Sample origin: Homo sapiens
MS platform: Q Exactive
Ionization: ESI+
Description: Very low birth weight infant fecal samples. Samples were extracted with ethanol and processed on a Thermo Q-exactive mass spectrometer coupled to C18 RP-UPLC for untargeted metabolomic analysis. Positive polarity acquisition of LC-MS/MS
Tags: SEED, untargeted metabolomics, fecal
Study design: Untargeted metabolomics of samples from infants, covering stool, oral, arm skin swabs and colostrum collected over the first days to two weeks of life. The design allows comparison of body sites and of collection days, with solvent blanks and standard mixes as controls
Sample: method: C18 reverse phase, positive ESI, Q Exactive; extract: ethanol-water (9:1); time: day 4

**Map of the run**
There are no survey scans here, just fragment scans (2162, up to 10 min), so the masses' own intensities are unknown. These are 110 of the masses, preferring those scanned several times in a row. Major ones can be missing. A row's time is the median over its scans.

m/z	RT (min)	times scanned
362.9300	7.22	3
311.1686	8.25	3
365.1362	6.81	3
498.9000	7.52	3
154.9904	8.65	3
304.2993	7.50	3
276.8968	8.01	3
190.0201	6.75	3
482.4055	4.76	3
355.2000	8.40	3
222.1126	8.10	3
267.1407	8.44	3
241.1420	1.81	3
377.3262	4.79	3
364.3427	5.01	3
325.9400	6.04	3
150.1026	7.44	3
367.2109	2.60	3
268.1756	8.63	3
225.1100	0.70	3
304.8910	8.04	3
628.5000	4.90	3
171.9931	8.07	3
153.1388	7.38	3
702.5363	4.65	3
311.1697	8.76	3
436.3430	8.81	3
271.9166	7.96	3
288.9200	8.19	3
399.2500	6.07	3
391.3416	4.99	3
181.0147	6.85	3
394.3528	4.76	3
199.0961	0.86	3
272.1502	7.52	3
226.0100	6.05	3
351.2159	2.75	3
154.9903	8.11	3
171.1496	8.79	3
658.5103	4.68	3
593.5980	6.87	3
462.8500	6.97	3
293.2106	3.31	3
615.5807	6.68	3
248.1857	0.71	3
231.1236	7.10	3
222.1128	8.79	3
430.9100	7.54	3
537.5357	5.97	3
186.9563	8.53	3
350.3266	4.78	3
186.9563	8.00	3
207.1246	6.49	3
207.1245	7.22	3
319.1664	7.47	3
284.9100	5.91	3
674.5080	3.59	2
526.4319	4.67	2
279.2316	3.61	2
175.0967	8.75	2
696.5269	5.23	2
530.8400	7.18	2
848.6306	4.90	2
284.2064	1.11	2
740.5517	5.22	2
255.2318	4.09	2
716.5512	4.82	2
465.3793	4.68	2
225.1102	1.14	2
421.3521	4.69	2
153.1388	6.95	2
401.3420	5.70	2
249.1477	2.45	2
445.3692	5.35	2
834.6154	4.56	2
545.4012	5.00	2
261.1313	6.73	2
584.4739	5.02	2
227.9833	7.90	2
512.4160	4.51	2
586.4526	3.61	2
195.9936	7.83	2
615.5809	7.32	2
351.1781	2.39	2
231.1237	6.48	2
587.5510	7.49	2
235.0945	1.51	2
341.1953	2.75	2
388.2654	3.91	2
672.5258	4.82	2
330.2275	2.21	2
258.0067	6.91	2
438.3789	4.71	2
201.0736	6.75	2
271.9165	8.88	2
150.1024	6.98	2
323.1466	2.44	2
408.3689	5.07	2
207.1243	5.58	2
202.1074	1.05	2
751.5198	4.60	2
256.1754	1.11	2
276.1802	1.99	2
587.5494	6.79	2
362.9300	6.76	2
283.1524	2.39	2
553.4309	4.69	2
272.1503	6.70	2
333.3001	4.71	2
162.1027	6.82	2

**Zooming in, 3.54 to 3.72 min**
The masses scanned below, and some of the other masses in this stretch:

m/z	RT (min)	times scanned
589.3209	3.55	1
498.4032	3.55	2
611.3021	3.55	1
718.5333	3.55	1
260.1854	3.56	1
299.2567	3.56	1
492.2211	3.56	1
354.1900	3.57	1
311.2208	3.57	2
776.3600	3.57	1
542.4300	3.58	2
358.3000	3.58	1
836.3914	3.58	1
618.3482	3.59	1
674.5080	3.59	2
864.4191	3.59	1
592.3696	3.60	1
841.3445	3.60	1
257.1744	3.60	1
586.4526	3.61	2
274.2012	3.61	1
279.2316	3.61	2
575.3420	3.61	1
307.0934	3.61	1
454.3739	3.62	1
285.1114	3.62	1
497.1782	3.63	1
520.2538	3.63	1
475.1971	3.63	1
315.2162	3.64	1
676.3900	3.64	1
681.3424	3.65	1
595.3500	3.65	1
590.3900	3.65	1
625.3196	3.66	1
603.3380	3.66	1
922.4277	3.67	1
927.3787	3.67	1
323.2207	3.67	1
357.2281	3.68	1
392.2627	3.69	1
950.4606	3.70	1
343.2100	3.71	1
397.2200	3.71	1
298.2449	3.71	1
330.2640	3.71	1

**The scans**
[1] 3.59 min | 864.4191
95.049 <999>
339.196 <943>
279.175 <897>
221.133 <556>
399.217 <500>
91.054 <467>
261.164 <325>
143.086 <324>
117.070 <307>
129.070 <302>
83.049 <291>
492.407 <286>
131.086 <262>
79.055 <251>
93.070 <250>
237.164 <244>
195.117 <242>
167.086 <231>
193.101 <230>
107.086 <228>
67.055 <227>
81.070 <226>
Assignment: Fragments with one fitting formula: 143.086 C11H11+, 131.086 C10H11+, 129.070 C10H9+, 117.070 C9H9+, 91.054 C7H7+. Often a marker: 91.054 (benzyl or tropylium); isomers are possible. No confident formula. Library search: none.

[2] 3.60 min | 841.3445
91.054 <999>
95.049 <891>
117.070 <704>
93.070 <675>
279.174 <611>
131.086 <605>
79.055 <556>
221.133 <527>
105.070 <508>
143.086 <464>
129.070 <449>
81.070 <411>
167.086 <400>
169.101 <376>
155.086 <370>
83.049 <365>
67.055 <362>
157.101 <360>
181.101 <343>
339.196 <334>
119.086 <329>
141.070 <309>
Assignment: Fragments with one fitting formula: 131.086 C10H11+, 117.070 C9H9+, 93.070 C7H9+, 91.054 C7H7+, 79.055 C6H7+. Often a marker: 91.054 (benzyl or tropylium); isomers are possible. No confident formula. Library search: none.

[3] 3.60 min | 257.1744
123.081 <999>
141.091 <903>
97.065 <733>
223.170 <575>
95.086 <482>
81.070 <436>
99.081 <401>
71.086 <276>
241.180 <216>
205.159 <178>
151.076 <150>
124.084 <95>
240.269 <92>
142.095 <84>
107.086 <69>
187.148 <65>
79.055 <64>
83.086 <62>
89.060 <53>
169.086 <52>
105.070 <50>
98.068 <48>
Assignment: Assigned ions: 141.091 C8H13O2+, 123.081 C8H11O+. Best ion formula, uncertain: C14H25O4+. Confidence 0.81.

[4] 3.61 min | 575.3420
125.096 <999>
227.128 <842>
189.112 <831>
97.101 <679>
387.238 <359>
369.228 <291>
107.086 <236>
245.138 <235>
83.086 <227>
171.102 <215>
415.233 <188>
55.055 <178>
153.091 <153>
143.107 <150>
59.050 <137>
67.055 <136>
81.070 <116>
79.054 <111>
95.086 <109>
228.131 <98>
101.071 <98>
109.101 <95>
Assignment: Assigned product ions: 227.128 C12H19O4+, 189.112 C9H17O4+, 125.096 C8H13O+. Best ion formula, uncertain: C29H51O11+.

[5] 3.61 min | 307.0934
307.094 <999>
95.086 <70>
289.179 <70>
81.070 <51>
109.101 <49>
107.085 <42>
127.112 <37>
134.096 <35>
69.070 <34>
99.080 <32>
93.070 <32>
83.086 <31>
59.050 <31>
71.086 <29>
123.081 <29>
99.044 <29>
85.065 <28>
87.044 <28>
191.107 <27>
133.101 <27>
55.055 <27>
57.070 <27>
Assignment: Assigned ions: 95.086 C7H11+, 81.070 C6H9+. C17H16NaO4+; most likely C17H16O4 as [M+Na]+. No structure assigned. Confidence 0.75.

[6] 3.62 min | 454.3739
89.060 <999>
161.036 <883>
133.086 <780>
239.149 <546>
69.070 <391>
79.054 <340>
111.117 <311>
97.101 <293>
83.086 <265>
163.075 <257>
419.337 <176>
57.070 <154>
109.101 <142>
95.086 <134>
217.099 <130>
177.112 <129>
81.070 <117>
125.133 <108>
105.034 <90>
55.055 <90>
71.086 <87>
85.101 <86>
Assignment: Mass differences fit H2O + NH3 to 419.337. C23H52NO7+; most likely C23H48O7 as [M+NH4]+. No structure assigned. This scan alone may not settle the call. Confidence 0.78.

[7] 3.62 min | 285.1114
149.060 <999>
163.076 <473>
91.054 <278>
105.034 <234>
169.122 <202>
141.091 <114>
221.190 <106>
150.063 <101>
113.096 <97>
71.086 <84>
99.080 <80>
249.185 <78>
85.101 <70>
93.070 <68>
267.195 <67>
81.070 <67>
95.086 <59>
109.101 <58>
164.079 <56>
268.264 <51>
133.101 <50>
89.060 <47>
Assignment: Appears at about the same time as scan 5, and the two masses fit one molecule, C17H16O4, as [M+Na]+ there and [M+H]+ here. Assigned ions: 163.076 C10H11O2+, 149.060 C9H9O2+. [M+H]+ of C17H16O4; best candidate, uncertain: 2-(2-phenylacetyl)oxyethyl benzoate, O=C(Cc1ccccc1)OCCOC(=O)c1ccccc1. Confidence 0.51.
Candidates for C17H16O4 [M+H]+, with the chance of each: 2-(2-phenylacetyl)oxyethyl benzoate, O=C(Cc1ccccc1)OCCOC(=O)c1ccccc1, p=0.51; not listed, p=0.49

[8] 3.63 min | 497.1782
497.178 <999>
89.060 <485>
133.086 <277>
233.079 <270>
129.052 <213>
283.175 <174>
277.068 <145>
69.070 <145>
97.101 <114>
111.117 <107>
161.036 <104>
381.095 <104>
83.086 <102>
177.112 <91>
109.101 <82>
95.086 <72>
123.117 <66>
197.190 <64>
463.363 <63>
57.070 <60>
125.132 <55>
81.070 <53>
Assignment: C25H30NaO9+; most likely C25H30O9 as [M+Na]+. No structure assigned. This scan alone may not settle the call. Confidence 0.82.

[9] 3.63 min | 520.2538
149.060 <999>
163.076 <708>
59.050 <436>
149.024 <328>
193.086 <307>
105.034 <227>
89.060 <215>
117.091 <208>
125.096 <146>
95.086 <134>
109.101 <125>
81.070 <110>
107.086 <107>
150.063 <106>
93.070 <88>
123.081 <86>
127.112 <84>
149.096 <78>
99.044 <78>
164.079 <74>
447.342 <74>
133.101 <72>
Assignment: Fragments: 163.076 C10H11O2+, 149.060 C9H9O2+. Best ion formula, uncertain: C27H38NO9+. Confidence 0.56.

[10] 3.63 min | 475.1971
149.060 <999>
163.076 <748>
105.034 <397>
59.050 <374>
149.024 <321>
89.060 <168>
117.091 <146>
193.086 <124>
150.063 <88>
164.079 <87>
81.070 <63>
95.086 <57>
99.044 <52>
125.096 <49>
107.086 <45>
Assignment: Appears at about the same time as scan 8, and together they fit one molecule, C25H30O9, as [M+Na]+ there and [M+H]+ here. Peaks explained: 163.076 C10H11O2+, 149.060 C9H9O2+, 149.024 C8H5O3+, 105.034 C7H5O+, 89.060 C4H9O2+, 59.050 C3H7O+. [M+H]+ of C25H30O9; a weak lead is O=C(OCCOCCOCCOCCOCCOC(=O)c1ccccc1)C(=O)c1ccccc1 or something close to it. Confidence 0.50.
Candidates for C25H30O9 [M+H]+, with the chance of each: O=C(OCCOCCOCCOCCOCCOC(=O)c1ccccc1)C(=O)c1ccccc1, p=0.16; not listed, p=0.84

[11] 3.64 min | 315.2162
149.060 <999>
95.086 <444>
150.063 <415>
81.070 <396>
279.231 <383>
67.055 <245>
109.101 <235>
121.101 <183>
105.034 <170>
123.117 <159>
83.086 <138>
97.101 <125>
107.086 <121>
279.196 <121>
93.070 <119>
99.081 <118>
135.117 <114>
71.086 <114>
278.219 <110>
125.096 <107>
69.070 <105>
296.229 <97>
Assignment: Mass differences fit 2 H2O to 279.196. Assigned ions: 149.060 C9H9O2+, 95.086 C7H11+. C17H31O5+; most likely C17H30O5 as [M+H]+. No structure assigned. Confidence 0.79.

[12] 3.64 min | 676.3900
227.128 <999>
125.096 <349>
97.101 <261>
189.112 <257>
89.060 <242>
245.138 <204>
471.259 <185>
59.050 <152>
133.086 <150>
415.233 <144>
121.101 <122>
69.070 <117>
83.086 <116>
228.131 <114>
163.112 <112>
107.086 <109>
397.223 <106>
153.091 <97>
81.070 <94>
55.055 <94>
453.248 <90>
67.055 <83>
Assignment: Fragments with one fitting formula: 121.101 C9H13+, 97.101 C7H13+, 89.060 C4H9O2+, 69.070 C5H9+, 59.050 C3H7O+. Often a marker: 89.060 (polyethylene glycol unit); isomers are possible. Candidate ion formulas, none certain: C33H58NO13+, score 0.20. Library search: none.

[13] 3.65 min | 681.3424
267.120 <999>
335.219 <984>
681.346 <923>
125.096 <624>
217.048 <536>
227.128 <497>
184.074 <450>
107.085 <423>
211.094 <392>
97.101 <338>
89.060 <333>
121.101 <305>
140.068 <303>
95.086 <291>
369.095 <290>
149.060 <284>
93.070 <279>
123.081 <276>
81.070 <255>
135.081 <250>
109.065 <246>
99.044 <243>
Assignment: Fragments with one fitting formula: 121.101 C9H13+, 107.085 C8H11+, 97.101 C7H13+, 95.086 C7H11+, 89.060 C4H9O2+. Often a marker: 89.060 (polyethylene glycol unit); isomers are possible. No confident formula. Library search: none.

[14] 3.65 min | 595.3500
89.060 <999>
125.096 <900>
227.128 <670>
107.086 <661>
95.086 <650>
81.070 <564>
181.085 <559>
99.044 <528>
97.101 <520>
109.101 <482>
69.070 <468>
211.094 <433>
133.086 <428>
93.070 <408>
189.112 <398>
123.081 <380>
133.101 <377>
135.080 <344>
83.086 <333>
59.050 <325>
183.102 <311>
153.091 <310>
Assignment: Best ion formula, uncertain: C32H51O10+. This scan alone may not settle the call. Confidence 0.71.

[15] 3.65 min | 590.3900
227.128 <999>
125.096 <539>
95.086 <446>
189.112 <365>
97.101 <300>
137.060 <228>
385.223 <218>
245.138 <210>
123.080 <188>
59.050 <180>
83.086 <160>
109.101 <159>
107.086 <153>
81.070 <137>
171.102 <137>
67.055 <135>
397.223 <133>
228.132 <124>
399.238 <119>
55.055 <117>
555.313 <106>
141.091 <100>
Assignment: Best ion formula, uncertain: C30H56NO10+. Another ion of the same compound would help confirm this. Confidence 0.63.

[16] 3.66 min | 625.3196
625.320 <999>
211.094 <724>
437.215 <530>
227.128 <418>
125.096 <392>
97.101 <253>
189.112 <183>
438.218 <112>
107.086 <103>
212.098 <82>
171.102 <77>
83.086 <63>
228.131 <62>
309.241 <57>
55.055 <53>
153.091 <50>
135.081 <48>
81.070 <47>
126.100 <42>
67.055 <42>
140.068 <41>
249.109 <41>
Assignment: Peaks explained: 227.128 C12H19O4+, 211.094 C9H16NaO4+, 125.096 C8H13O+. Best ion formula, uncertain: C30H50NaO12+.

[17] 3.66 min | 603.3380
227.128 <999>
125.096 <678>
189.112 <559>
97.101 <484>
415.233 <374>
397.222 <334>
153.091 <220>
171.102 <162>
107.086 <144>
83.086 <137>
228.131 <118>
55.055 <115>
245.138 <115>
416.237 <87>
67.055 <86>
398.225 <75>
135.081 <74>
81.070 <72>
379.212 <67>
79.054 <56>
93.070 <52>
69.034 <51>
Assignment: Best ion formula, uncertain: C30H51O12+.

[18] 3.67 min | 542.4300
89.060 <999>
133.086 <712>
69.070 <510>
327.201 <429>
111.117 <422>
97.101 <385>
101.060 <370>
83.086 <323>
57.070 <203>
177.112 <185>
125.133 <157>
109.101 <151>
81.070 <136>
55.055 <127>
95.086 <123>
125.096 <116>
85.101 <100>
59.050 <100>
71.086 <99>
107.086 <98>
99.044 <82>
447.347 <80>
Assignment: Assigned ions: 133.086 C6H13O3+, 89.060 C4H9O2+. C27H60NO9+; most likely C27H56O9 as [M+NH4]+. No structure assigned. Confidence 0.96.
Candidates for C27H56O9 [M+NH4]+, with the chance of each: CCCCCCCCCCCC(O)COCCOCCOCCOCCOCCOCCOCCO (in silico), p=0.09; CCCCCCCCCCCCOCOCCOCCOCCOCCOCCOCCOCCO, p=0.05; not listed, p=0.86

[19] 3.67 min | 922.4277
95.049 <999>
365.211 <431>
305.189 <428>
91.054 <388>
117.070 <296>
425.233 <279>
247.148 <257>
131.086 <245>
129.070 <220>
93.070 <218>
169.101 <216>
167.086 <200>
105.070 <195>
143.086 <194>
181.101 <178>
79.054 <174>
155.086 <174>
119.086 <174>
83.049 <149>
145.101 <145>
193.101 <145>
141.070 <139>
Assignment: Fragments with one fitting formula: 131.086 C10H11+, 129.070 C10H9+, 117.070 C9H9+, 93.070 C7H9+, 91.054 C7H7+. Often a marker: 91.054 (benzyl or tropylium); isomers are possible. No confident formula. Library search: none.

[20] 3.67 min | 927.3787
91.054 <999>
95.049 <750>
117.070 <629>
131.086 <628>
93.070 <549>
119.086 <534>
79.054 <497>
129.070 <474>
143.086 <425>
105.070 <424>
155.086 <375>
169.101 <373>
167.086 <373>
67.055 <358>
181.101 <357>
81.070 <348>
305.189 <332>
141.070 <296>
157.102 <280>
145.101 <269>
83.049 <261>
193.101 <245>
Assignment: Fragments with one fitting formula: 131.086 C10H11+, 119.086 C9H11+, 117.070 C9H9+, 93.070 C7H9+, 91.054 C7H7+. Often a marker: 91.054 (benzyl or tropylium); isomers are possible. No confident formula. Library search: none.

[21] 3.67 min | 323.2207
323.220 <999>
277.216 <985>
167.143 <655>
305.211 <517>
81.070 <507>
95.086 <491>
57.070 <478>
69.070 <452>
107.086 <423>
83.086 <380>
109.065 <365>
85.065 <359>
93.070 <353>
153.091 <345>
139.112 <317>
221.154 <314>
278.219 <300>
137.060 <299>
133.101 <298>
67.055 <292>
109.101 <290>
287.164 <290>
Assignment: Mass differences fit H2O to 305.211, CH2O2 to 277.216. Composition C19H31O4+; not identified further. This scan alone may not settle the call. Confidence 0.96.

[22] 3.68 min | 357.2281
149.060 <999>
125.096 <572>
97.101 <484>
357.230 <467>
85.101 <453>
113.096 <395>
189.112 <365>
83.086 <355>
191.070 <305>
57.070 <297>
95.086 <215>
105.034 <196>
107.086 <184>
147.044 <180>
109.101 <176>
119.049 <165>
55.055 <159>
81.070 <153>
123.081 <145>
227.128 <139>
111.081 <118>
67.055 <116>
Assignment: Candidate ion formulas, none certain: C19H33O6+, score 0.69. The first would be C19H32O6 as [M+H]+. Assuming C19H33O6+: assigned product ions: 149.060 C9H9O2+, 125.096 C8H13O+, 97.101 C7H13+. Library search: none.

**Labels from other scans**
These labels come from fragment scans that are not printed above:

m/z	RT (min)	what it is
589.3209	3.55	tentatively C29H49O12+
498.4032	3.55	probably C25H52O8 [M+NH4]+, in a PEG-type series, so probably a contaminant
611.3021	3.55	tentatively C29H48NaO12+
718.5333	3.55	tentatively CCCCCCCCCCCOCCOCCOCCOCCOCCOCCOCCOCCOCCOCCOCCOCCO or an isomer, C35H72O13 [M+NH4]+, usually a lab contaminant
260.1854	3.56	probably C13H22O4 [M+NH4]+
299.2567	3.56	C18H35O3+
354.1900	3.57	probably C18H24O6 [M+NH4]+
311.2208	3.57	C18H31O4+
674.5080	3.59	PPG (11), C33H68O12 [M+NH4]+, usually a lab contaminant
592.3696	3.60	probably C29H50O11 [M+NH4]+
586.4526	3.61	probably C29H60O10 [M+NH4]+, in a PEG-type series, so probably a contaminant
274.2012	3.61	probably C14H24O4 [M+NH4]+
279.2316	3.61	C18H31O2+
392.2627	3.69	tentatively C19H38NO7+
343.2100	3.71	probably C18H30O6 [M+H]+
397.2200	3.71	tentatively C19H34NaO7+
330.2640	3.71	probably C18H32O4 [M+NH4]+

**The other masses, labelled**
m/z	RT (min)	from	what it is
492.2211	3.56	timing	probably [M+NH4]+ of the molecule that gives 475.1971 (C25H30O9), usually a lab contaminant
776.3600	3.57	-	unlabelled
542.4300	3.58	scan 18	probably C27H56O9 [M+NH4]+, in a PEG-type series, so probably a contaminant
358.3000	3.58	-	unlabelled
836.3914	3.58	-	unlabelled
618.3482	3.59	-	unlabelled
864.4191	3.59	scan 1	unlabelled
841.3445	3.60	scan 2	unlabelled
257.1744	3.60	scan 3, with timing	probably [M+H]+ of the molecule that gives 274.2012 (C14H24O4)
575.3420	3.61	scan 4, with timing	probably [M+H]+ of the molecule that gives 592.3696 (C29H50O11)
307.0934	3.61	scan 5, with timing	probably [M+Na]+ of the molecule that gives 285.1114 (tentatively 2-(2-phenylacetyl)oxyethyl benzoate)
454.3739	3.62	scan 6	probably C23H48O7 [M+NH4]+, in a PEG-type series, so probably a contaminant
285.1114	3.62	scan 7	tentatively 2-(2-phenylacetyl)oxyethyl benzoate, C17H16O4 [M+H]+
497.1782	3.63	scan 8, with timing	probably [M+Na]+ of the molecule that gives 475.1971 (C25H30O9), usually a lab contaminant
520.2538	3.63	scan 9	tentatively C27H38NO9+
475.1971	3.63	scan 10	tentatively O=C(OCCOCCOCCOCCOCCOC(=O)c1ccccc1)C(=O)c1ccccc1 or an isomer, C25H30O9 [M+H]+, usually a lab contaminant
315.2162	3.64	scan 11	probably C17H30O5 [M+H]+
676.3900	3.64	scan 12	unlabelled
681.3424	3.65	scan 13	unlabelled
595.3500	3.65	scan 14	tentatively C32H51O10+
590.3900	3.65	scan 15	tentatively C30H56NO10+
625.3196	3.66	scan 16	tentatively C30H50NaO12+
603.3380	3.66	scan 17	tentatively C30H51O12+
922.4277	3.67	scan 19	unlabelled
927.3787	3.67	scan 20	unlabelled
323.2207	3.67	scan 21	probably C19H31O4+
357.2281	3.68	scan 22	unlabelled
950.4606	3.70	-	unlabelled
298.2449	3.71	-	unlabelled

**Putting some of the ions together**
- At 3.60 min, 2 masses probably come from one molecule, C29H50O11: 592.3696 [M+NH4]+ and 575.3420 [M+H]+.
- At 3.61 min, 2 masses probably come from one molecule, C14H24O4: 274.2012 [M+NH4]+ and 257.1744 [M+H]+.
- At 3.62 min, 2 masses probably come from one molecule, tentatively 2-(2-phenylacetyl)oxyethyl benzoate (C17H16O4): 285.1114 [M+H]+ and 307.0934 [M+Na]+.
- At 3.63 min, 3 masses probably come from one molecule, tentatively O=C(OCCOCCOCCOCCOCCOC(=O)c1ccccc1)C(=O)c1ccccc1 or an isomer (C25H30O9), usually a lab contaminant: 475.1971 [M+H]+, 497.1782 [M+Na]+ and 492.2211 [M+NH4]+.